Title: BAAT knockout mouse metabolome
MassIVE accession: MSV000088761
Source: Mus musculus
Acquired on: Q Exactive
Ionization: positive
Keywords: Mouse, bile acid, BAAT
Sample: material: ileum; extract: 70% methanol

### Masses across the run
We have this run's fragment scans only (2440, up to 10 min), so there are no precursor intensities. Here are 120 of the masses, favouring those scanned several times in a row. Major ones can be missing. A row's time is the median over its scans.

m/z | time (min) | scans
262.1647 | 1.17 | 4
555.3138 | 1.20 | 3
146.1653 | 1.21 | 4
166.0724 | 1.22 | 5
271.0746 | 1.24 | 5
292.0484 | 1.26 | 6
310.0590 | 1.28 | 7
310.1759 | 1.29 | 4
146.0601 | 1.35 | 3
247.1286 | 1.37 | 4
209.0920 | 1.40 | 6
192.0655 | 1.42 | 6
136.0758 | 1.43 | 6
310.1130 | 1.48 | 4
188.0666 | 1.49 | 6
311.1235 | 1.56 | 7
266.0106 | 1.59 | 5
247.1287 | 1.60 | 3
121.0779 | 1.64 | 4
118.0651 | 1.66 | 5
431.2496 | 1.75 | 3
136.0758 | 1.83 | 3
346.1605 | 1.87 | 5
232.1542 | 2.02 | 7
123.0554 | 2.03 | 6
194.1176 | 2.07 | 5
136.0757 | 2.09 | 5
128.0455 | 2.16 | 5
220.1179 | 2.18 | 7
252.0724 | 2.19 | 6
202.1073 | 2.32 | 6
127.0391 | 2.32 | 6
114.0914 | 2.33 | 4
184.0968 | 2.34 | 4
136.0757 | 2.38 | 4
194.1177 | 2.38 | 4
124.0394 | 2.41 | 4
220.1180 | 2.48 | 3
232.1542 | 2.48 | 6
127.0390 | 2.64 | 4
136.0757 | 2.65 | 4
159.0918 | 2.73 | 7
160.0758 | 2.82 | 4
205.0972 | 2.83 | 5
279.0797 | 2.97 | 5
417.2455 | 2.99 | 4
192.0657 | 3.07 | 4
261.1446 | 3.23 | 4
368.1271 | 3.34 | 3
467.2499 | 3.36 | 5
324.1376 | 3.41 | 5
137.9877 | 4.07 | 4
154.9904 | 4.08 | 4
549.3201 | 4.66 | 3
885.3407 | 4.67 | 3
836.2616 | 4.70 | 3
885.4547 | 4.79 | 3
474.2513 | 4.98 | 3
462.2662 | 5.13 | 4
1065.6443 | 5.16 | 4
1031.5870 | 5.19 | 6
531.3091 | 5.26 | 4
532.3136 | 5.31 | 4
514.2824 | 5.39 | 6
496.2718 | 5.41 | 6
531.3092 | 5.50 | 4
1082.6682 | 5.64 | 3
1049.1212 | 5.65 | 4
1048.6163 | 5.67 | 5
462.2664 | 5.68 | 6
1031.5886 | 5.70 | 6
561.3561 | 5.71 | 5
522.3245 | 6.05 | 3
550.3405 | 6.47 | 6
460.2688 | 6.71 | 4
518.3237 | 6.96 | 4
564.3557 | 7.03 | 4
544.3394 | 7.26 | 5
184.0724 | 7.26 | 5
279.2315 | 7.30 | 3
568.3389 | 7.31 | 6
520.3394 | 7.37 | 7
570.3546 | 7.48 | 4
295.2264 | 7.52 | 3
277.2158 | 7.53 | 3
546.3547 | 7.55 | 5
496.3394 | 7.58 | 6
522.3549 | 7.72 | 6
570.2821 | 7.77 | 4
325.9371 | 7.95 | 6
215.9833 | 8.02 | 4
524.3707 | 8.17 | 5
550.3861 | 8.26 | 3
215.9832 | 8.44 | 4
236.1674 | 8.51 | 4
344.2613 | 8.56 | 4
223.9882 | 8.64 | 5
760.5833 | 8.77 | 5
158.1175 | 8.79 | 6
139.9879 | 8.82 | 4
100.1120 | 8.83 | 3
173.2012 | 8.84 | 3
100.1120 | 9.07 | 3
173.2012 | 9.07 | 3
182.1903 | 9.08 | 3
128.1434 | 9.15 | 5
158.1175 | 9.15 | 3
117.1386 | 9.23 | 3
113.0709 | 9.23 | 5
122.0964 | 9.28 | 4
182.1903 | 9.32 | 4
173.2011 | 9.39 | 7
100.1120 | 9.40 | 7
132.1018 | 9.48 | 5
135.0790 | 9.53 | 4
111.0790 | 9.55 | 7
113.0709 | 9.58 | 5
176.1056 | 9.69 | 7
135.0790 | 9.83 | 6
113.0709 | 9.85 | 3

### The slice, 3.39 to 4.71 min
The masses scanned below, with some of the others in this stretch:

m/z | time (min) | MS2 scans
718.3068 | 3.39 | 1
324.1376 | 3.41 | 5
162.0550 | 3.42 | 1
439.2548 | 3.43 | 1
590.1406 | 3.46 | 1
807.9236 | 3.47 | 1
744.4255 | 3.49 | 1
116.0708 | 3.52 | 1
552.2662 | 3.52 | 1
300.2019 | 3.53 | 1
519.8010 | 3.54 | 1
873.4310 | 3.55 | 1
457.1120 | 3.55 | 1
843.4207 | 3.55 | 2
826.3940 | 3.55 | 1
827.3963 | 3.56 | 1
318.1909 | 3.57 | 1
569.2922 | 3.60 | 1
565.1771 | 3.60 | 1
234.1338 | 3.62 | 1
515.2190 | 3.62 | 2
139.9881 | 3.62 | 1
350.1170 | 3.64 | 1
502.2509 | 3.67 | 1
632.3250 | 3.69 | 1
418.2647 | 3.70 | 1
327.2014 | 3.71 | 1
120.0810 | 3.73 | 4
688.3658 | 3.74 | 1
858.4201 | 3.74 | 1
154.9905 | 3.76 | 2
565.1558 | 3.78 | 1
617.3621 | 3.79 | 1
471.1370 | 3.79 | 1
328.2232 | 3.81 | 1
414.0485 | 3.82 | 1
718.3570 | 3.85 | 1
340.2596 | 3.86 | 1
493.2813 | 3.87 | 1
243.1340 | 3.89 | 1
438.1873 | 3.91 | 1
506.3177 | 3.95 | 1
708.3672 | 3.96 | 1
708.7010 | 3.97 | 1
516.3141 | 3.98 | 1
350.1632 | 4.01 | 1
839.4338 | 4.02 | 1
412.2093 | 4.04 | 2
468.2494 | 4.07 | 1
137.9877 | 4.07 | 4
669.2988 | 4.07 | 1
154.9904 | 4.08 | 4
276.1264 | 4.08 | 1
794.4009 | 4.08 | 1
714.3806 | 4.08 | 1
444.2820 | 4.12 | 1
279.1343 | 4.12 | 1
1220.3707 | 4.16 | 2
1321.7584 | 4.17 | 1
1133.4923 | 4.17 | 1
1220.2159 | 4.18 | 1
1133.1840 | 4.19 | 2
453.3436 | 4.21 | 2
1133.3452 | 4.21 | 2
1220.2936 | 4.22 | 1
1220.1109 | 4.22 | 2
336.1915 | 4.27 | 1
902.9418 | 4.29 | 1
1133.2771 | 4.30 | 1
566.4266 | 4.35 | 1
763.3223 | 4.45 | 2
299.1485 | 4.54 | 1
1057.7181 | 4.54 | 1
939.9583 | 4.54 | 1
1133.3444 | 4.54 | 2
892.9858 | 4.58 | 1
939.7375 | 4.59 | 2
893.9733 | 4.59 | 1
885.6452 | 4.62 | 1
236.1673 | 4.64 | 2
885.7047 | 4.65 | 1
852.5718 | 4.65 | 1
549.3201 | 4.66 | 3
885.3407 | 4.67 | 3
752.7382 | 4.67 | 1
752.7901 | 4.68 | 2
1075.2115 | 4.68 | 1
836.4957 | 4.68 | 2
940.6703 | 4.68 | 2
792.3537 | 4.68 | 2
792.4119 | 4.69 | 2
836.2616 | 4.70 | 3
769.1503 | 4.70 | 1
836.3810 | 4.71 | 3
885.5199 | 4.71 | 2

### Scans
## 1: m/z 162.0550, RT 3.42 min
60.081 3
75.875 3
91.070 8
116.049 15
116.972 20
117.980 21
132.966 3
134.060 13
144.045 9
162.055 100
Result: C9H8NO2+; most likely C9H7NO2 as [M+H]+. No structure assigned.

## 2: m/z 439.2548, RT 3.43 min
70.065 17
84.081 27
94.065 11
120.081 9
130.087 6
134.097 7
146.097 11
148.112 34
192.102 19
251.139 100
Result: Best ion formula, uncertain: C21H35N4O6+. This ion alone may not settle the call. Estimated probability 0.72.
Fragment ions:
- m/z 251.139 C13H19N2O3+
- m/z 192.102 C11H14NO2+
- m/z 148.112 C10H14N+
- m/z 146.097 C10H12N+
- m/z 134.097 C9H12N+
- m/z 130.087 C6H12NO2+
- m/z 120.081 C8H10N+
- m/z 94.065 C6H8N+
- m/z 84.081 C5H10N+
- m/z 70.065 C4H8N+

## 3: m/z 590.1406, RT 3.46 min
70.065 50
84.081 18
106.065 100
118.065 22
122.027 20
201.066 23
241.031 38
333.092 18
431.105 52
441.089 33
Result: C22H32N5O8S3+; most likely C22H31N5O8S3 as [M+H]+. No structure assigned. Estimated probability 0.87.
Fragment ions:
- m/z 441.089 C17H21N4O6S2+
- m/z 431.105 C16H23N4O6S2+
- m/z 122.027 C3H8NO2S+
- m/z 118.065 C8H8N+
- m/z 106.065 C7H8N+
- m/z 84.081 C5H10N+
- m/z 70.065 C4H8N+
Structure candidates for C22H31N5O8S3 [M+H]+, most likely first:
- CC1(C)SC(C(NC(=O)C(N)c2ccccc2)C(=O)NC(CSSCC(N)C(=O)O)C(=O)O)NC1C(=O)O (in silico) 23%
- something else 77%

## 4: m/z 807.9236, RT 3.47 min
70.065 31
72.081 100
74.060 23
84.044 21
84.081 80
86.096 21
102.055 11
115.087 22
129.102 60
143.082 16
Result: Fragments with one fitting formula: 143.082 C6H11N2O2+, 129.102 C6H13N2O+, 115.087 C5H11N2O+, 102.055 C4H8NO2+, 86.096 C5H12N+, 84.081 C5H10N+, 84.044 C4H6NO+, 74.060 C3H8NO+, 72.081 C4H10N+, 70.065 C4H8N+.

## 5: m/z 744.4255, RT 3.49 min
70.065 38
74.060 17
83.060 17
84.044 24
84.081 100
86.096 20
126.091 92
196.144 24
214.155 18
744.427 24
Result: Best ion formula, uncertain: C32H58N9O11+. Estimated probability 0.55.
Fragment ions:
- m/z 744.427 C32H58N9O11+ (precursor)
- m/z 214.155 C10H20N3O2+
- m/z 196.144 C10H18N3O+
- m/z 126.091 C7H12NO+
- m/z 86.096 C5H12N+
- m/z 84.081 C5H10N+
- m/z 84.044 C4H6NO+
- m/z 83.060 C4H7N2+
- m/z 74.060 C3H8NO+
- m/z 70.065 C4H8N+

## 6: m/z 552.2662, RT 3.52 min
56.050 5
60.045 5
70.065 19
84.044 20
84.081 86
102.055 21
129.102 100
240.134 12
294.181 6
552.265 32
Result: Formula candidates: C25H38N5O9+, score 0.52. The first would be C25H37N5O9 as [M+H]+. If C25H38N5O9+: fragment formulas: 294.181 C15H24N3O3+, 240.134 C11H18N3O3+, 129.102 C6H13N2O+, 102.055 C4H8NO2+, 84.081 C5H10N+, 84.044 C4H6NO+, 70.065 C4H8N+, 60.045 C2H6NO+, 56.050 C3H6N+.

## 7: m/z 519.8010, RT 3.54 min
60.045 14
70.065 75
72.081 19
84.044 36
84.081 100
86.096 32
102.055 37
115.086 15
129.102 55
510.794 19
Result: Fragments with one fitting formula: 129.102 C6H13N2O+, 115.086 C5H11N2O+, 102.055 C4H8NO2+, 86.096 C5H12N+, 84.081 C5H10N+, 84.044 C4H6NO+, 72.081 C4H10N+, 70.065 C4H8N+, 60.045 C2H6NO+.

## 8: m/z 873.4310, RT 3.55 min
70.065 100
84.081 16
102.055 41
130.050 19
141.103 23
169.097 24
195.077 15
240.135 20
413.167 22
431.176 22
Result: Fragments with one fitting formula: 169.097 C8H13N2O2+, 141.103 C7H13N2O+, 130.050 C5H8NO3+, 102.055 C4H8NO2+, 84.081 C5H10N+, 70.065 C4H8N+.

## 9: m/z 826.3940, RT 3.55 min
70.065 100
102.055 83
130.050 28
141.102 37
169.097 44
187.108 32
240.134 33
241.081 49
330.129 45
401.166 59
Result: C35H56N9O14+; most likely C35H55N9O14 as [M+H]+. No structure assigned. Estimated probability 0.84.
Fragment ions:
- m/z 241.081 C10H13N2O5+
- m/z 240.134 C11H18N3O3+
- m/z 187.108 C8H15N2O3+
- m/z 169.097 C8H13N2O2+
- m/z 141.102 C7H13N2O+
- m/z 130.050 C5H8NO3+
- m/z 102.055 C4H8NO2+
- m/z 70.065 C4H8N+
Structure candidates for C35H55N9O14 [M+H]+, most likely first:
- CC(=O)NC(CO)C(=O)NC(CCC(=O)O)C(=O)NC(C)C(=O)NC(C)C(=O)N1CCCC1C(=O)NC(C)C(=O)NC(C)C(=O)N1CCCC1C(=O)NC(C)C(=O)O (in silico) 21%
- something else 79%

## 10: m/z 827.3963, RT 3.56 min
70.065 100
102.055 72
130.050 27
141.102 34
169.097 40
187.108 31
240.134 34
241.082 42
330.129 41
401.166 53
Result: C35H56N9O14+; most likely C35H55N9O14 as [M+H]+. No structure assigned. The selected precursor is its M+1 isotope peak. Estimated probability 0.77.

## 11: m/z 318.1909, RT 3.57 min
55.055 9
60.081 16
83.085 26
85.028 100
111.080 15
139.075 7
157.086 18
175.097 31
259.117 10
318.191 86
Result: A weak lead: CAR 8:1;O2, C15H27NO6, [M+H]+. Estimated probability 0.69.
Fragment ions:
- m/z 318.191 C15H28NO6+ (precursor)
- m/z 259.117 C12H19O6+ loss of C3H9N
- m/z 175.097 C8H15O4+
- m/z 157.086 C8H13O3+
- m/z 139.075 C8H11O2+
- m/z 111.080 C7H11O+
- m/z 85.028 C4H5O2+
- m/z 83.085 C6H11+
- m/z 60.081 C3H10N+
- m/z 55.055 C4H7+

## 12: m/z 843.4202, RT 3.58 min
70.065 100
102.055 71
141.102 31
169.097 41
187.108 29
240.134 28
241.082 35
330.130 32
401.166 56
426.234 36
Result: Appears at about the same time as scan 9, and the two masses fit one molecule, C35H55N9O14, as [M+H]+ there and [M+NH4]+ here. So this ion is probably C35H59N10O14+.
Fragment ions:
- m/z 241.082 C10H13N2O5+
- m/z 240.134 C11H18N3O3+
- m/z 187.108 C8H15N2O3+
- m/z 169.097 C8H13N2O2+
- m/z 141.102 C7H13N2O+
- m/z 102.055 C4H8NO2+
- m/z 70.065 C4H8N+

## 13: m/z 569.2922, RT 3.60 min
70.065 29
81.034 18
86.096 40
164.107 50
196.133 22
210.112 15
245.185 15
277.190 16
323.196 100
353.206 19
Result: Fragments with one fitting formula: 164.107 C10H14NO+, 86.096 C5H12N+, 81.034 C5H5O+, 70.065 C4H8N+.

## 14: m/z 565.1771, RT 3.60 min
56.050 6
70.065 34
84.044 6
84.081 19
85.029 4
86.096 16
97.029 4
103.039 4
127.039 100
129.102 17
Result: Fragments with one fitting formula: 129.102 C6H13N2O+, 127.039 C6H7O3+, 86.096 C5H12N+, 84.081 C5H10N+, 84.044 C4H6NO+, 70.065 C4H8N+, 56.050 C3H6N+.

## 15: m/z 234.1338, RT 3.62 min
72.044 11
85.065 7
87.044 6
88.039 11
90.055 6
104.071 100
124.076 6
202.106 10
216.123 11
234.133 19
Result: Tentatively Methyl pantothenate, COC(=O)CCNC(=O)C(O)C(C)(C)CO (C10H19NO5, [M+H]+). Estimated probability 0.65. Likely class: Carboxylic acids and derivatives.
Fragment ions:
- m/z 234.133 C10H20NO5+ (precursor)
- m/z 216.123 C10H18NO4+ loss of H2O
- m/z 202.106 C9H16NO4+ loss of CH4O
- m/z 124.076 C7H10NO+
- m/z 104.071 C4H10NO2+
- m/z 90.055 C3H8NO2+
- m/z 88.039 C3H6NO2+
- m/z 87.044 C4H7O2+
- m/z 85.065 C5H9O+
- m/z 72.044 C3H6NO+
Structure candidates for C10H19NO5 [M+H]+, most likely first:
- Methyl pantothenate, COC(=O)CCNC(=O)C(O)C(C)(C)CO 65%
- something else 35%

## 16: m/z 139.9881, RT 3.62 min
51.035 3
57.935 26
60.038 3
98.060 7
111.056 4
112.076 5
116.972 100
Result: Likely inorganic or metal-containing ion. This scan alone may not settle the call. Estimated probability 0.78.

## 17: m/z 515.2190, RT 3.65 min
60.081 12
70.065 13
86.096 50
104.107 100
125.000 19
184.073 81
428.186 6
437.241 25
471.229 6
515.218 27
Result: Fragments with one fitting formula: 104.107 C5H14NO+, 86.096 C5H12N+, 70.065 C4H8N+, 60.081 C3H10N+.

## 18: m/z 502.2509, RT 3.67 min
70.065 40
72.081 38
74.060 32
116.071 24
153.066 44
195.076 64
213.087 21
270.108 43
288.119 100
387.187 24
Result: Best ion formula, uncertain: C21H36N5O9+. Estimated probability 0.52.
Fragment ions:
- m/z 387.187 C16H27N4O7+
- m/z 288.119 C11H18N3O6+
- m/z 270.108 C11H16N3O5+
- m/z 213.087 C9H13N2O4+
- m/z 195.076 C9H11N2O3+
- m/z 153.066 C7H9N2O2+
- m/z 116.071 C5H10NO2+
- m/z 74.060 C3H8NO+
- m/z 72.081 C4H10N+
- m/z 70.065 C4H8N+

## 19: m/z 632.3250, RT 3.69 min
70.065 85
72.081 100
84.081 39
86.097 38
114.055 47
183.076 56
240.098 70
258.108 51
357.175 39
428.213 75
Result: Fragments with one fitting formula: 114.055 C5H8NO2+, 86.097 C5H12N+, 84.081 C5H10N+, 72.081 C4H10N+, 70.065 C4H8N+.

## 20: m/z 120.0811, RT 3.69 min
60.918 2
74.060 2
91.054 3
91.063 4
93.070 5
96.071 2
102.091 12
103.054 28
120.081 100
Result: The ion is C8H10N+. This scan alone may not settle the call. Estimated probability 0.95.
Fragment ions:
- m/z 120.081 C8H10N+ (precursor)
- m/z 103.054 C8H7+ loss of NH3
- m/z 93.070 C7H9+ loss of HCN
- m/z 91.054 C7H7+ loss of CH3N

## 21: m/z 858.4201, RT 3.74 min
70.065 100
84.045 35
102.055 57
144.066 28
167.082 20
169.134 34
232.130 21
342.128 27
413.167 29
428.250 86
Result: C36H60N9O15+; most likely C36H59N9O15 as [M+H]+. No structure assigned. Estimated probability 0.88. Likely class: Polypeptides.
Fragment ions:
- m/z 169.134 C9H17N2O+
- m/z 167.082 C8H11N2O2+
- m/z 144.066 C6H10NO3+
- m/z 102.055 C4H8NO2+
- m/z 84.045 C4H6NO+
- m/z 70.065 C4H8N+

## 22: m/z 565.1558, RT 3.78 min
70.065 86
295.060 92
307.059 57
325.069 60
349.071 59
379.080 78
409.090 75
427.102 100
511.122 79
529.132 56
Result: Formula candidates: C27H25N4O10+, score 0.10. Fragments with one fitting formula: 70.065 C4H8N+.

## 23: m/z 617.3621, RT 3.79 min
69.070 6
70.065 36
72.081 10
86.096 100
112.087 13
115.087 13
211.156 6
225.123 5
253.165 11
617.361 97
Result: C26H49N8O9+; most likely C26H48N8O9 as [M+H]+. No structure assigned. Estimated probability 0.78. Likely class: Carboxylic acids and derivatives.
Fragment ions:
- m/z 617.361 C26H49N8O9+ (precursor)
- m/z 253.165 C12H21N4O2+
- m/z 225.123 C11H17N2O3+
- m/z 211.156 C10H19N4O+
- m/z 115.087 C5H11N2O+
- m/z 112.087 C5H10N3+
- m/z 86.096 C5H12N+
- m/z 72.081 C4H10N+
- m/z 70.065 C4H8N+
- m/z 69.070 C5H9+

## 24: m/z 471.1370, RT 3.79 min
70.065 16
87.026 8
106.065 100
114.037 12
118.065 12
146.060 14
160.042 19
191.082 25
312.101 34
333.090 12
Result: C19H27N4O6S2+; most likely C19H26N4O6S2 as [M+H]+. No structure assigned. Estimated probability 0.87.
Fragment ions:
- m/z 312.101 C13H18N3O4S+
- m/z 191.082 C10H11N2O2+
- m/z 160.042 C6H10NO2S+
- m/z 146.060 C9H8NO+
- m/z 118.065 C8H8N+
- m/z 114.037 C5H8NS+
- m/z 106.065 C7H8N+
- m/z 87.026 C4H7S+
- m/z 70.065 C4H8N+
Structure candidates for C19H26N4O6S2 [M+H]+, most likely first:
- CC1(C)SC(C(NC(=O)C(N)c2ccccc2)C(=O)NC(CS)C(=O)O)NC1C(=O)O (in silico) 19%
- something else 81%

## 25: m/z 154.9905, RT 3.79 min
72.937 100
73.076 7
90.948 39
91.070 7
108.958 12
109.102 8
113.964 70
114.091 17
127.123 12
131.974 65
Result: Likely inorganic or metal-containing ion. Estimated probability 0.80.

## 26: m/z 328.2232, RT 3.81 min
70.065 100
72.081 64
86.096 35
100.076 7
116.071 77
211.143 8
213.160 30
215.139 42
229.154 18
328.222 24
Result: C16H30N3O4+; most likely C16H29N3O4 as [M+H]+. No structure assigned. Estimated probability 0.99. Likely class: Carboxylic acids and derivatives.
Fragment ions:
- m/z 328.222 C16H30N3O4+ (precursor)
- m/z 229.154 C11H21N2O3+ loss of C5H9NO
- m/z 215.139 C10H19N2O3+
- m/z 213.160 C11H21N2O2+
- m/z 211.143 C11H19N2O2+
- m/z 116.071 C5H10NO2+
- m/z 100.076 C5H10NO+
- m/z 86.096 C5H12N+
- m/z 72.081 C4H10N+
- m/z 70.065 C4H8N+
Structure candidates for C16H29N3O4 [M+H]+, most likely first:
- Ile-Val-Pro, CCC(C)C(N)C(=O)NC(C(=O)N1CCCC1C(=O)O)C(C)C 14%
- Leu-Val-Pro, CC(C)CC(N)C(=O)NC(C(=O)N1CCCC1C(=O)O)C(C)C 6%
- Val-Ile-Pro, CCC(C)C(NC(=O)C(N)C(C)C)C(=O)N1CCCC1C(=O)O 6%
- something else 74%

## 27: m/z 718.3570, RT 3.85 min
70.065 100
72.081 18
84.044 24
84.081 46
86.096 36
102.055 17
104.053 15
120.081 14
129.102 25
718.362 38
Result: Fragments with one fitting formula: 129.102 C6H13N2O+, 120.081 C8H10N+, 102.055 C4H8NO2+, 86.096 C5H12N+, 84.081 C5H10N+, 84.044 C4H6NO+, 72.081 C4H10N+, 70.065 C4H8N+.

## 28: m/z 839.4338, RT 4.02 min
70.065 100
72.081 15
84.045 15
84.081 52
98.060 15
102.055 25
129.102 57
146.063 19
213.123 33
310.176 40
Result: C38H63N8O11S+; most likely C38H62N8O11S as [M+H]+. No structure assigned. Estimated probability 0.90. Likely class: Carboxylic acids and derivatives.
Fragment ions:
- m/z 310.176 C15H24N3O4+
- m/z 146.063 C6H12NOS+
- m/z 129.102 C6H13N2O+
- m/z 102.055 C4H8NO2+
- m/z 98.060 C5H8NO+
- m/z 84.081 C5H10N+
- m/z 84.045 C4H6NO+
- m/z 72.081 C4H10N+
- m/z 70.065 C4H8N+
Structure candidates for C38H62N8O11S [M+H]+, most likely first:
- CSCCC(NC(C)=O)C(=O)NC(CCC(=O)O)C(=O)NC(C(=O)NC(CCCCN)C(=O)N1CCCC1C(=O)N1CCCC1C(=O)N1CCCC1C(=O)O)C(C)C (in silico) 17%
- something else 83%

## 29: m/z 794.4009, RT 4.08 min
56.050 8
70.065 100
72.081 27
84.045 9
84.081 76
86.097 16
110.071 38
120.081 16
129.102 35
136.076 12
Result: C35H56N9O12+; most likely C35H55N9O12 as [M+H]+. No structure assigned. This scan alone may not settle the call. Estimated probability 0.77.
Fragment ions:
- m/z 136.076 C8H10NO+
- m/z 129.102 C6H13N2O+
- m/z 120.081 C8H10N+
- m/z 110.071 C5H8N3+
- m/z 86.097 C5H12N+
- m/z 84.081 C5H10N+
- m/z 84.045 C4H6NO+
- m/z 72.081 C4H10N+
- m/z 70.065 C4H8N+
- m/z 56.050 C3H6N+

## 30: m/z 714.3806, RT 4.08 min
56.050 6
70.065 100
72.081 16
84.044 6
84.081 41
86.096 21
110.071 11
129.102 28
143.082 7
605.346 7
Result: Fragments with one fitting formula: 143.082 C6H11N2O2+, 129.102 C6H13N2O+, 110.071 C5H8N3+, 86.096 C5H12N+, 84.081 C5H10N+, 84.044 C4H6NO+, 72.081 C4H10N+, 70.065 C4H8N+, 56.050 C3H6N+.

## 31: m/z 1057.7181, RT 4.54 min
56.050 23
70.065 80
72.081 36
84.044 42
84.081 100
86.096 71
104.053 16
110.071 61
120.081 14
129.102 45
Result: Fragments with one fitting formula: 129.102 C6H13N2O+, 120.081 C8H10N+, 110.071 C5H8N3+, 86.096 C5H12N+, 84.081 C5H10N+, 84.044 C4H6NO+, 72.081 C4H10N+, 70.065 C4H8N+, 56.050 C3H6N+.

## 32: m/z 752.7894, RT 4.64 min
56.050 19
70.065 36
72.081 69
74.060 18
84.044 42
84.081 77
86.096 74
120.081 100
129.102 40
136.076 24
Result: Fragments with one fitting formula: 136.076 C8H10NO+, 129.102 C6H13N2O+, 120.081 C8H10N+, 86.096 C5H12N+, 84.081 C5H10N+, 84.044 C4H6NO+, 74.060 C3H8NO+, 72.081 C4H10N+, 70.065 C4H8N+, 56.050 C3H6N+.

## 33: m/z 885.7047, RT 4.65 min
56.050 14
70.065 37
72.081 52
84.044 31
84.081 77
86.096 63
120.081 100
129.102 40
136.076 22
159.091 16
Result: Fragments with one fitting formula: 159.091 C10H11N2+, 136.076 C8H10NO+, 129.102 C6H13N2O+, 120.081 C8H10N+, 86.096 C5H12N+, 84.081 C5H10N+, 84.044 C4H6NO+, 72.081 C4H10N+, 70.065 C4H8N+, 56.050 C3H6N+.

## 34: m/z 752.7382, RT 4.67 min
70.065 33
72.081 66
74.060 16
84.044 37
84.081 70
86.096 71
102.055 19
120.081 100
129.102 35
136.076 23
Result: Fragments with one fitting formula: 136.076 C8H10NO+, 129.102 C6H13N2O+, 120.081 C8H10N+, 102.055 C4H8NO2+, 86.096 C5H12N+, 84.081 C5H10N+, 84.044 C4H6NO+, 74.060 C3H8NO+, 72.081 C4H10N+, 70.065 C4H8N+.

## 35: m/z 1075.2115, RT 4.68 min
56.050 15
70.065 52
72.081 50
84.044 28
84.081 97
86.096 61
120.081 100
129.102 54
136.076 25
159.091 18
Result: Fragments with one fitting formula: 159.091 C10H11N2+, 136.076 C8H10NO+, 129.102 C6H13N2O+, 120.081 C8H10N+, 86.096 C5H12N+, 84.081 C5H10N+, 84.044 C4H6NO+, 72.081 C4H10N+, 70.065 C4H8N+, 56.050 C3H6N+.

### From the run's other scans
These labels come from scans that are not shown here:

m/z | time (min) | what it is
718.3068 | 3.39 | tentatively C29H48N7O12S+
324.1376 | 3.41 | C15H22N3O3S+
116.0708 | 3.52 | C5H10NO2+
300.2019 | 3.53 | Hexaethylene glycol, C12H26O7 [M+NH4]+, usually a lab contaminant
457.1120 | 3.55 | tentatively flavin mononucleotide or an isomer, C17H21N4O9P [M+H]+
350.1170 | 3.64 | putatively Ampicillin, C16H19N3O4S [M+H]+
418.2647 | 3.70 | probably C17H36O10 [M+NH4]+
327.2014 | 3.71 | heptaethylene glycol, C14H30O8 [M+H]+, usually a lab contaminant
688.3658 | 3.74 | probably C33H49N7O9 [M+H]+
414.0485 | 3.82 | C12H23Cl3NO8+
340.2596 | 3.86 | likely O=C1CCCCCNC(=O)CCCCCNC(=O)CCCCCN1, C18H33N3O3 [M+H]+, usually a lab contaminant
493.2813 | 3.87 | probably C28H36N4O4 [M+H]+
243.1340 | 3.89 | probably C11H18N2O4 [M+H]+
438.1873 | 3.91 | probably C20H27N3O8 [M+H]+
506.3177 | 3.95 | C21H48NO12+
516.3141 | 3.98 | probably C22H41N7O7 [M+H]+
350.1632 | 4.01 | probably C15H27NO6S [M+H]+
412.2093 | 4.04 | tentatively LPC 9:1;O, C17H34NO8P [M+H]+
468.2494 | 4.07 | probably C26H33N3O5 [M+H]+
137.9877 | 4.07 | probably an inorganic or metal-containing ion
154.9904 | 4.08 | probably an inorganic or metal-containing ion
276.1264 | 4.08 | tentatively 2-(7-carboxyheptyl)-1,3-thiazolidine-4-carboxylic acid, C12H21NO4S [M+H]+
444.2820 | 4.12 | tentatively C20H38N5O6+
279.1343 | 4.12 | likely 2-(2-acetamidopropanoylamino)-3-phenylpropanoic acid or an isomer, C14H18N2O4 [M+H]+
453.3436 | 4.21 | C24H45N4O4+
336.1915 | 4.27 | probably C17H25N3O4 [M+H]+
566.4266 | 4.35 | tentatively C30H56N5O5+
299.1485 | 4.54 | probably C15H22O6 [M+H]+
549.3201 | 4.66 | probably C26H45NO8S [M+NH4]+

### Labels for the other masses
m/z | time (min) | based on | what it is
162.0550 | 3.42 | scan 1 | probably C9H7NO2 [M+H]+
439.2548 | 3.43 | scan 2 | tentatively C21H35N4O6+
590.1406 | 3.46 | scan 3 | probably C22H31N5O8S3 [M+H]+
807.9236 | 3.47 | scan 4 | no label
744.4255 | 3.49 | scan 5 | tentatively C32H58N9O11+
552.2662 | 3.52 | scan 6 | no label
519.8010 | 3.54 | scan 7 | no label
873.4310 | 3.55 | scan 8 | no label
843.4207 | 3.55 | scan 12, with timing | probably [M+NH4]+ of the molecule that gives 826.3940 (C35H55N9O14)
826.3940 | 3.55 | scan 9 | probably C35H55N9O14 [M+H]+
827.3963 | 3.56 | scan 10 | perhaps an isotope peak of C35H56N9O14+
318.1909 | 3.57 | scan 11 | tentatively CAR 8:1;O2, C15H27NO6 [M+H]+
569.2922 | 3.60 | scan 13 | no label
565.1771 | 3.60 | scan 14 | no label
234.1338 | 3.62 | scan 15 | tentatively Methyl pantothenate, C10H19NO5 [M+H]+
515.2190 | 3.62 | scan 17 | no label
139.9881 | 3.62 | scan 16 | probably an inorganic or metal-containing ion
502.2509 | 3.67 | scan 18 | tentatively C21H36N5O9+
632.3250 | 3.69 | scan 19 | no label
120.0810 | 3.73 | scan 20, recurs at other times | probably C8H10N+ (perhaps background, or a peak's tail)
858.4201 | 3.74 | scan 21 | probably C36H59N9O15 [M+H]+
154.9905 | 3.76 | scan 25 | probably an inorganic or metal-containing ion
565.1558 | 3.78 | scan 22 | no label
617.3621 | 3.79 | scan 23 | probably C26H48N8O9 [M+H]+
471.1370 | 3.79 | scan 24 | probably C19H26N4O6S2 [M+H]+
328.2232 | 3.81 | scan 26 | probably C16H29N3O4 [M+H]+
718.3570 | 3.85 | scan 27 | no label
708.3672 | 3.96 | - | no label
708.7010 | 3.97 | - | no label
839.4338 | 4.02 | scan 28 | probably C38H62N8O11S [M+H]+
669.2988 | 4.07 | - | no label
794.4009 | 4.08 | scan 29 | probably C35H55N9O12 [M+H]+
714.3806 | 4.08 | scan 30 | no label
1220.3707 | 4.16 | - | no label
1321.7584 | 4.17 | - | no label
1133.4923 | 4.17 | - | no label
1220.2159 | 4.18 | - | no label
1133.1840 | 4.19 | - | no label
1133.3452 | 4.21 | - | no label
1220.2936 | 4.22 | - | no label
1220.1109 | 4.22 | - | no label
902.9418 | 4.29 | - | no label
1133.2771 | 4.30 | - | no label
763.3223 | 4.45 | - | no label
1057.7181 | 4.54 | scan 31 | no label
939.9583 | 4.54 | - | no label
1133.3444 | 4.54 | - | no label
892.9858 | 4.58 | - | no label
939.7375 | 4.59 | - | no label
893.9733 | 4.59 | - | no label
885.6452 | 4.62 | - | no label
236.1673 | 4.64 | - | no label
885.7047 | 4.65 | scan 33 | no label
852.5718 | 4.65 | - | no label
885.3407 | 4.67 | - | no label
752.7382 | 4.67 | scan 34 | no label
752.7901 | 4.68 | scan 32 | no label
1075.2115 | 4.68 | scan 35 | no label
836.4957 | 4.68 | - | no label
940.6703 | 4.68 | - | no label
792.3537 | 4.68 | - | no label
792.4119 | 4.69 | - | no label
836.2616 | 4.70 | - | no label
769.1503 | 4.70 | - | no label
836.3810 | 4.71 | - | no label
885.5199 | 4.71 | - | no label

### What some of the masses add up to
- At 3.55 min, 2 masses probably come from one molecule, C35H55N9O14: 826.3940 [M+H]+ and 843.4207 [M+NH4]+.